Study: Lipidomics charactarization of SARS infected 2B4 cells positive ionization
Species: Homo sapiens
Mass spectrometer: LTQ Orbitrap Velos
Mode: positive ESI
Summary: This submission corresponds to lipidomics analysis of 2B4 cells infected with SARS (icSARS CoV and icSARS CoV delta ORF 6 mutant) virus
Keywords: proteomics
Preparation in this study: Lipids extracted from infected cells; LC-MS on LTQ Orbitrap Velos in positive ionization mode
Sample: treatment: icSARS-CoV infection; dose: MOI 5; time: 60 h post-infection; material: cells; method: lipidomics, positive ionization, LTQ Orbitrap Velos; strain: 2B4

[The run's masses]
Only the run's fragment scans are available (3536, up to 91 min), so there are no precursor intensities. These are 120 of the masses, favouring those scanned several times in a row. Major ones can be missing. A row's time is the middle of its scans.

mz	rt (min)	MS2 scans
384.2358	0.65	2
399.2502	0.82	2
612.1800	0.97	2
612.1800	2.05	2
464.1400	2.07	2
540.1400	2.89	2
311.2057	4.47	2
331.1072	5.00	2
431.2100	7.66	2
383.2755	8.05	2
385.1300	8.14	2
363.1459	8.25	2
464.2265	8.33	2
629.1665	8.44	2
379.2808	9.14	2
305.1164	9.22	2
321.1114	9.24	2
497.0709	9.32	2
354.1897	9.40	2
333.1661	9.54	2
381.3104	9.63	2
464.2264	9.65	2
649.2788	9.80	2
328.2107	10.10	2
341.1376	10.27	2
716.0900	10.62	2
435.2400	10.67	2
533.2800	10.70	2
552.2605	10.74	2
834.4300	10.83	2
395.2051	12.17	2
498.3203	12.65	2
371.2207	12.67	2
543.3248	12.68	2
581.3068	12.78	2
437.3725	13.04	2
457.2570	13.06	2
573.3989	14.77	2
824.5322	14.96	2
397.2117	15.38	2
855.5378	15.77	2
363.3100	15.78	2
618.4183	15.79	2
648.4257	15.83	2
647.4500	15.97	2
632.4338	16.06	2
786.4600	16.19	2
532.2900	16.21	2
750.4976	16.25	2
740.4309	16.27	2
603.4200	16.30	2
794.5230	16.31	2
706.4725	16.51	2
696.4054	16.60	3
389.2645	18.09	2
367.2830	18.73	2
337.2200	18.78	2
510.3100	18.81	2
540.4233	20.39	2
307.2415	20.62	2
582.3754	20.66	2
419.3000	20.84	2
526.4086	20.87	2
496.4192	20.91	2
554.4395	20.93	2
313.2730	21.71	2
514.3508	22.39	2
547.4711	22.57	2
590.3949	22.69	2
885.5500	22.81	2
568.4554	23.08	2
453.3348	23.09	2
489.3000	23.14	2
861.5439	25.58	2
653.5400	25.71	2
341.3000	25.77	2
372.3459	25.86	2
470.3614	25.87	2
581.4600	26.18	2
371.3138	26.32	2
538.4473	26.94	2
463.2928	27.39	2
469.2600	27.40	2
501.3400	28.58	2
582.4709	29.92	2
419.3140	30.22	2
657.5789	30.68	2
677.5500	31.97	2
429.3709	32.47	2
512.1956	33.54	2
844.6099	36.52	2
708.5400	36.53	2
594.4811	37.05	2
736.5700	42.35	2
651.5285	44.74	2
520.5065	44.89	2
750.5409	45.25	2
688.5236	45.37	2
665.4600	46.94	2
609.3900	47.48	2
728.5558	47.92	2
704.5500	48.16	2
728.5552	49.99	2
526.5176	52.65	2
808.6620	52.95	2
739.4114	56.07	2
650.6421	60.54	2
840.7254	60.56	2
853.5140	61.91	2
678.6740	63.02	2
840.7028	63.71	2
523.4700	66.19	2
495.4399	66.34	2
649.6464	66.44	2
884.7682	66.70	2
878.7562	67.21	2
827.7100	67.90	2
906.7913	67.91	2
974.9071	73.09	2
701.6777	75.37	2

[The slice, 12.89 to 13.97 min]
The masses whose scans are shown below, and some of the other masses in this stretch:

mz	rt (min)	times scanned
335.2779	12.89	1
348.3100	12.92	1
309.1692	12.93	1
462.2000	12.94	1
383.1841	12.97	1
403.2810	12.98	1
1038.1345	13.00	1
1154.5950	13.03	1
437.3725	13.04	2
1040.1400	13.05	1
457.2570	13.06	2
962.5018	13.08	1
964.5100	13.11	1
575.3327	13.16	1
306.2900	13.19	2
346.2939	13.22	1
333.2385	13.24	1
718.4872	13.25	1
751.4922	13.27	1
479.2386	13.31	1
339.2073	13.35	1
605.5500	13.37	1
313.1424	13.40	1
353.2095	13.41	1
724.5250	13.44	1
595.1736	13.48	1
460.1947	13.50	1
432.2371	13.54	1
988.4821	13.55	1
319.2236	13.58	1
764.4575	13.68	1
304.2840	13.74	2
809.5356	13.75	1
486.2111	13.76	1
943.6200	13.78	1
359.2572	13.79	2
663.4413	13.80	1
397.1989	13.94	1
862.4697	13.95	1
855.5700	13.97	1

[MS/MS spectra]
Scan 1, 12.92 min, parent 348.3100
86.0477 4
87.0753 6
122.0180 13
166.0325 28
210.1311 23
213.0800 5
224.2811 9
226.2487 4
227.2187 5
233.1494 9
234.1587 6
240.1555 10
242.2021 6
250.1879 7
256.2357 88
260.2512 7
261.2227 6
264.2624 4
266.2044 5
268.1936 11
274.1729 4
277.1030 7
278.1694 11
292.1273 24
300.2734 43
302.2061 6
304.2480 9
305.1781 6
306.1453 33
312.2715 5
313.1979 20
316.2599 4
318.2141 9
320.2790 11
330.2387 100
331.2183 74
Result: Tentative composition C19H42NO4+. This scan alone may not settle the call. Some main peaks are unassigned, so the spectrum may be mixed.

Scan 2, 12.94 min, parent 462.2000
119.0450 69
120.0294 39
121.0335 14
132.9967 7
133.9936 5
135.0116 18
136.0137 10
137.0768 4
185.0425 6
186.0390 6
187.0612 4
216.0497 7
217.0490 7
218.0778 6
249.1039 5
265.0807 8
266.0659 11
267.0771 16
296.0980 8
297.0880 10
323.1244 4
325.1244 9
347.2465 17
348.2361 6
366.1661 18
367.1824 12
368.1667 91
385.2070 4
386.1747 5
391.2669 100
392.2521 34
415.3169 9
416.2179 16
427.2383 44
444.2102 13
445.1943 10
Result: Tentative composition C26H28N3O5+. This scan alone may not settle the call. Some main peaks are unassigned, so the spectrum may be mixed.

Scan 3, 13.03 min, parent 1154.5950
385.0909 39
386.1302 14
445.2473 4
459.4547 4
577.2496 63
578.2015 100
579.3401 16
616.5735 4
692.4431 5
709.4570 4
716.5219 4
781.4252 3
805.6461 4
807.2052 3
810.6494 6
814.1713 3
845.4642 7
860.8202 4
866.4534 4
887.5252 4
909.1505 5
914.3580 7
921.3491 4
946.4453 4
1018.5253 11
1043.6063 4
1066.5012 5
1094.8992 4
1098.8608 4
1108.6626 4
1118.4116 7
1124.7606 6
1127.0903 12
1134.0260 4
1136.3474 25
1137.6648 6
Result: Tentative composition C72H84NO12+. This ion alone may not settle the call. Some main peaks are unassigned, so the spectrum may be mixed.

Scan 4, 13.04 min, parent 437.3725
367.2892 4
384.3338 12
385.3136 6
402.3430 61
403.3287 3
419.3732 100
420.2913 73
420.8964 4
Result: Tentative composition C26H49N2O3+. This scan alone may not settle the call. Some main peaks are unassigned, so the spectrum may be mixed.

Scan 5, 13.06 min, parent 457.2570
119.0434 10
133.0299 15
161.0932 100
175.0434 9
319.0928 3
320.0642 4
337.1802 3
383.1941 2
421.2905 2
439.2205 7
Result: Tentative composition C27H37O6+. This scan alone may not settle the call. Some main peaks are unassigned, so the spectrum may be mixed.

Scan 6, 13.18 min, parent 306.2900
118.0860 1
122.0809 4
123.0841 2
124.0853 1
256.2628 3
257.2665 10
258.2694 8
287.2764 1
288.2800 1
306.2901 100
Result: Mass differences fit H2O to 288.2800.

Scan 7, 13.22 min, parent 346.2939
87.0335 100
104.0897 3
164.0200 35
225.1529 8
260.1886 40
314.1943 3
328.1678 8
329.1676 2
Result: The ion is C19H40NO4+. This scan alone may not settle the call. Some main peaks are unassigned, so the spectrum may be mixed.

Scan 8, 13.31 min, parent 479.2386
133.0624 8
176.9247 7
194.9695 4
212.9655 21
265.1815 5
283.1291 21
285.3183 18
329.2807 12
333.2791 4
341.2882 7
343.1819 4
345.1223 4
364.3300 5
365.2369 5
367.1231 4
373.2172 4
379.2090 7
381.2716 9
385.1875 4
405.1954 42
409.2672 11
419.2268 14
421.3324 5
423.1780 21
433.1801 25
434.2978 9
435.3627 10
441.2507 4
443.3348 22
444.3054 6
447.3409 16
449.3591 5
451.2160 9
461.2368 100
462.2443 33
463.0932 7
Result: Tentative composition C27H36NaO6+.

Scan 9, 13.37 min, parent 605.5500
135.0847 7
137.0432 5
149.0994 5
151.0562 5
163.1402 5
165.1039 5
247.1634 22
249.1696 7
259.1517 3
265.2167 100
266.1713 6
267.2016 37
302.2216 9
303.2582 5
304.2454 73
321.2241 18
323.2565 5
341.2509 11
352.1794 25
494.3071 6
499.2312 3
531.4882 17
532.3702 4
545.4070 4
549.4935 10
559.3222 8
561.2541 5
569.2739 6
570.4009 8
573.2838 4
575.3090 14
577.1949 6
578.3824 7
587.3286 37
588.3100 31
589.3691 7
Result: The ion is C39H73O4+. This scan alone may not settle the call.

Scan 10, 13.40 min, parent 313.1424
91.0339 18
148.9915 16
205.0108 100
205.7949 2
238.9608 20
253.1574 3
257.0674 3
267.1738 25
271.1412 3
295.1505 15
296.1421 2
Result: The ion is C19H21O4+. This scan alone may not settle the call. Some main peaks are unassigned, so the spectrum may be mixed.

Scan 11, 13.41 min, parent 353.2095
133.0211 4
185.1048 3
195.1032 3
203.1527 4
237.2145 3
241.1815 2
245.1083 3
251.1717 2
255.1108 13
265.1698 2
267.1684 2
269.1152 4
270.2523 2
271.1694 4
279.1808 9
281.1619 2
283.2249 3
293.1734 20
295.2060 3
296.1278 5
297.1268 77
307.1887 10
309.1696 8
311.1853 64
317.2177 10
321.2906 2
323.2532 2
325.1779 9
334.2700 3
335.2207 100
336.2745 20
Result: Tentative composition C23H29O3+. This scan alone may not settle the call. Some main peaks are unassigned, so the spectrum may be mixed.

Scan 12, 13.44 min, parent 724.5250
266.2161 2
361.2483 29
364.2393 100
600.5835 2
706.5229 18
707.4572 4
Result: Tentative composition C41H75NO7P+. This scan alone may not settle the call.
Fragment ions:
m/z 361.2483 C19H38O4P+

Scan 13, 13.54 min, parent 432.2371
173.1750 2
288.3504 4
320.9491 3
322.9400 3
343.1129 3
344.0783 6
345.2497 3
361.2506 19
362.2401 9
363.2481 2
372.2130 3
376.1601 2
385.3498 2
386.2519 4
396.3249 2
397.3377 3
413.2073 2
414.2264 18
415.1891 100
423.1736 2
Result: Tentative composition C24H34NO6+. This scan alone may not settle the call. Some main peaks are unassigned, so the spectrum may be mixed.

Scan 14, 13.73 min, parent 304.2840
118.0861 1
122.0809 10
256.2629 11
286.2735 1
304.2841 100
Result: Tentatively N,N-bis(2-hydroxyethyl)tridecan-1-amine oxide, CCCCCCCCCCCCC[N+]([O-])(CCO)CCO or a related isomer (C17H37NO3, [M+H]+).
Ranked candidates for C17H37NO3 [M+H]+:
N,N-bis(2-hydroxyethyl)tridecan-1-amine oxide, CCCCCCCCCCCCC[N+]([O-])(CCO)CCO, p=39%
other, p=61%
Fragment ions:
m/z 118.0861 C5H12NO2+ (C12H26O lost)
m/z 122.0809 C4H12NO3+ (C13H26 lost)
m/z 256.2629 C16H34NO+ (CH4O2 lost)
m/z 286.2735 C17H36NO2+ (H2O lost)
m/z 304.2841 C17H38NO3+ (precursor)

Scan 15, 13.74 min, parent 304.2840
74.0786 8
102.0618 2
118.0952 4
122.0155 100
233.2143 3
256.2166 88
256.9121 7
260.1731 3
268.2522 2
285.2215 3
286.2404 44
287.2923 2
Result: The ion is C17H38NO3+. This scan alone may not settle the call.

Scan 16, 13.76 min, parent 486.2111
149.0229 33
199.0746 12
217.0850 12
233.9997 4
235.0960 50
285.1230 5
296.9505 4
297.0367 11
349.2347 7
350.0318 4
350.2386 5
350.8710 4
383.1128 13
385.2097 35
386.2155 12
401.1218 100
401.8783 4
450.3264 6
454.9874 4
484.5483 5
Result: C26H32NO8+; most likely C26H28O8 as [M+NH4]+. No structure assigned. This scan alone may not settle the call.
Ranked candidates for C26H28O8 [M+NH4]+:
CC1(C)COC(=O)c2cccc(c2)C(=O)OCC(C)(C)COC(=O)c2cccc(c2)C(=O)OC1, p=12%
CC1(C)COC(=O)c2ccc(cc2)C(=O)OCC(C)(C)COC(=O)c2ccc(cc2)C(=O)OC1, p=11%
O=C1OCCCCCOC(=O)c2ccc(cc2)C(=O)OCCCCCOC(=O)c2ccc1cc2, p=11%
CC1(C)COC(=O)c2ccccc2C(=O)OCC(C)(C)COC(=O)c2ccccc2C(=O)OC1, p=3%
other, p=63%
Fragment ions:
m/z 149.0229 C8H5O3+
m/z 199.0746 C13H11O2+
m/z 217.0850 C13H13O3+
m/z 235.0960 C13H15O4+
m/z 383.1128 C21H19O7+ (C5H13NO lost)
m/z 401.1218 C21H21O8+ (C5H11N lost)

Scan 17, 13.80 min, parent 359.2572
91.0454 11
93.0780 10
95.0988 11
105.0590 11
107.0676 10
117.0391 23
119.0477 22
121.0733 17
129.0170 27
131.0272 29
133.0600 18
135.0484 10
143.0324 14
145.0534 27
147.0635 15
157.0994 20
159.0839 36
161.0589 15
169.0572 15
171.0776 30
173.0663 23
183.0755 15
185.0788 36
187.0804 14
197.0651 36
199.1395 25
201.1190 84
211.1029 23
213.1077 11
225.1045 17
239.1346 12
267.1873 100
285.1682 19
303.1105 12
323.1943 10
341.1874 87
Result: The ion is C23H35O3+. This scan alone may not settle the call. Some main peaks are unassigned, so the spectrum may be mixed.

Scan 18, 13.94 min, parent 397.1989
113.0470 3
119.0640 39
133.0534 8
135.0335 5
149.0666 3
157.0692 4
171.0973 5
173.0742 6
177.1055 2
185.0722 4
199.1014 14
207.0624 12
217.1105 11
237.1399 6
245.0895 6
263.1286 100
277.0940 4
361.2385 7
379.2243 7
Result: C24H29O5+; most likely C24H28O5 as [M+H]+. No structure assigned. This scan alone may not settle the call.
Fragment ions:
m/z 263.1286 C15H19O4+ (C9H10O lost)

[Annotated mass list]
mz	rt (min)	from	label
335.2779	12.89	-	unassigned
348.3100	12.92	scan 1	tentatively C19H42NO4+ (the spectrum may be mixed)
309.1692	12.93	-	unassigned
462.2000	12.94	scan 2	tentatively C26H28N3O5+ (the spectrum may be mixed)
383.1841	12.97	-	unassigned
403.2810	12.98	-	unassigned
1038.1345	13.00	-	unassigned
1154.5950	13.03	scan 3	tentatively C72H84NO12+ (the spectrum may be mixed)
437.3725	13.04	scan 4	tentatively C26H49N2O3+ (the spectrum may be mixed)
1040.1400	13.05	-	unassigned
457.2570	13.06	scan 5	tentatively C27H37O6+ (the spectrum may be mixed)
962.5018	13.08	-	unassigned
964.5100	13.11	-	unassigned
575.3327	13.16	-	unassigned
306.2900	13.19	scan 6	unassigned
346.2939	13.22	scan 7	probably C19H40NO4+ (the spectrum may be mixed)
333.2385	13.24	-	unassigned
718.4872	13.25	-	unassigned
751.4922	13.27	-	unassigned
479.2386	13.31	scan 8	tentatively C27H36NaO6+
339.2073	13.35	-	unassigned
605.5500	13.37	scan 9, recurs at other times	probably C39H73O4+ (perhaps background, or a peak's tail)
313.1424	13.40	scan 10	probably C19H21O4+ (the spectrum may be mixed)
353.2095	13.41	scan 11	tentatively C23H29O3+ (the spectrum may be mixed)
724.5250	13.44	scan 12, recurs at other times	tentatively C41H75NO7P+ (perhaps background, or a peak's tail)
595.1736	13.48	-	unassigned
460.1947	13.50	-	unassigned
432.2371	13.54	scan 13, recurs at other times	tentatively C24H34NO6+ (the spectrum may be mixed) (perhaps background, or a peak's tail)
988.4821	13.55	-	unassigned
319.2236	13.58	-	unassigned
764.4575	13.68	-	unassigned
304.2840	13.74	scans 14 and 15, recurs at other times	tentatively N,N-bis(2-hydroxyethyl)tridecan-1-amine oxide or an isomer, C17H37NO3 [M+H]+, usually a lab contaminant (perhaps background, or a peak's tail)
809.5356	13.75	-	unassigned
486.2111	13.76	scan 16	probably C26H28O8 [M+NH4]+
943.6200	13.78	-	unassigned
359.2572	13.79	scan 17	probably C23H35O3+ (the spectrum may be mixed)
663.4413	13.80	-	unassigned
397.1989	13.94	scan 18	probably C24H28O5 [M+H]+
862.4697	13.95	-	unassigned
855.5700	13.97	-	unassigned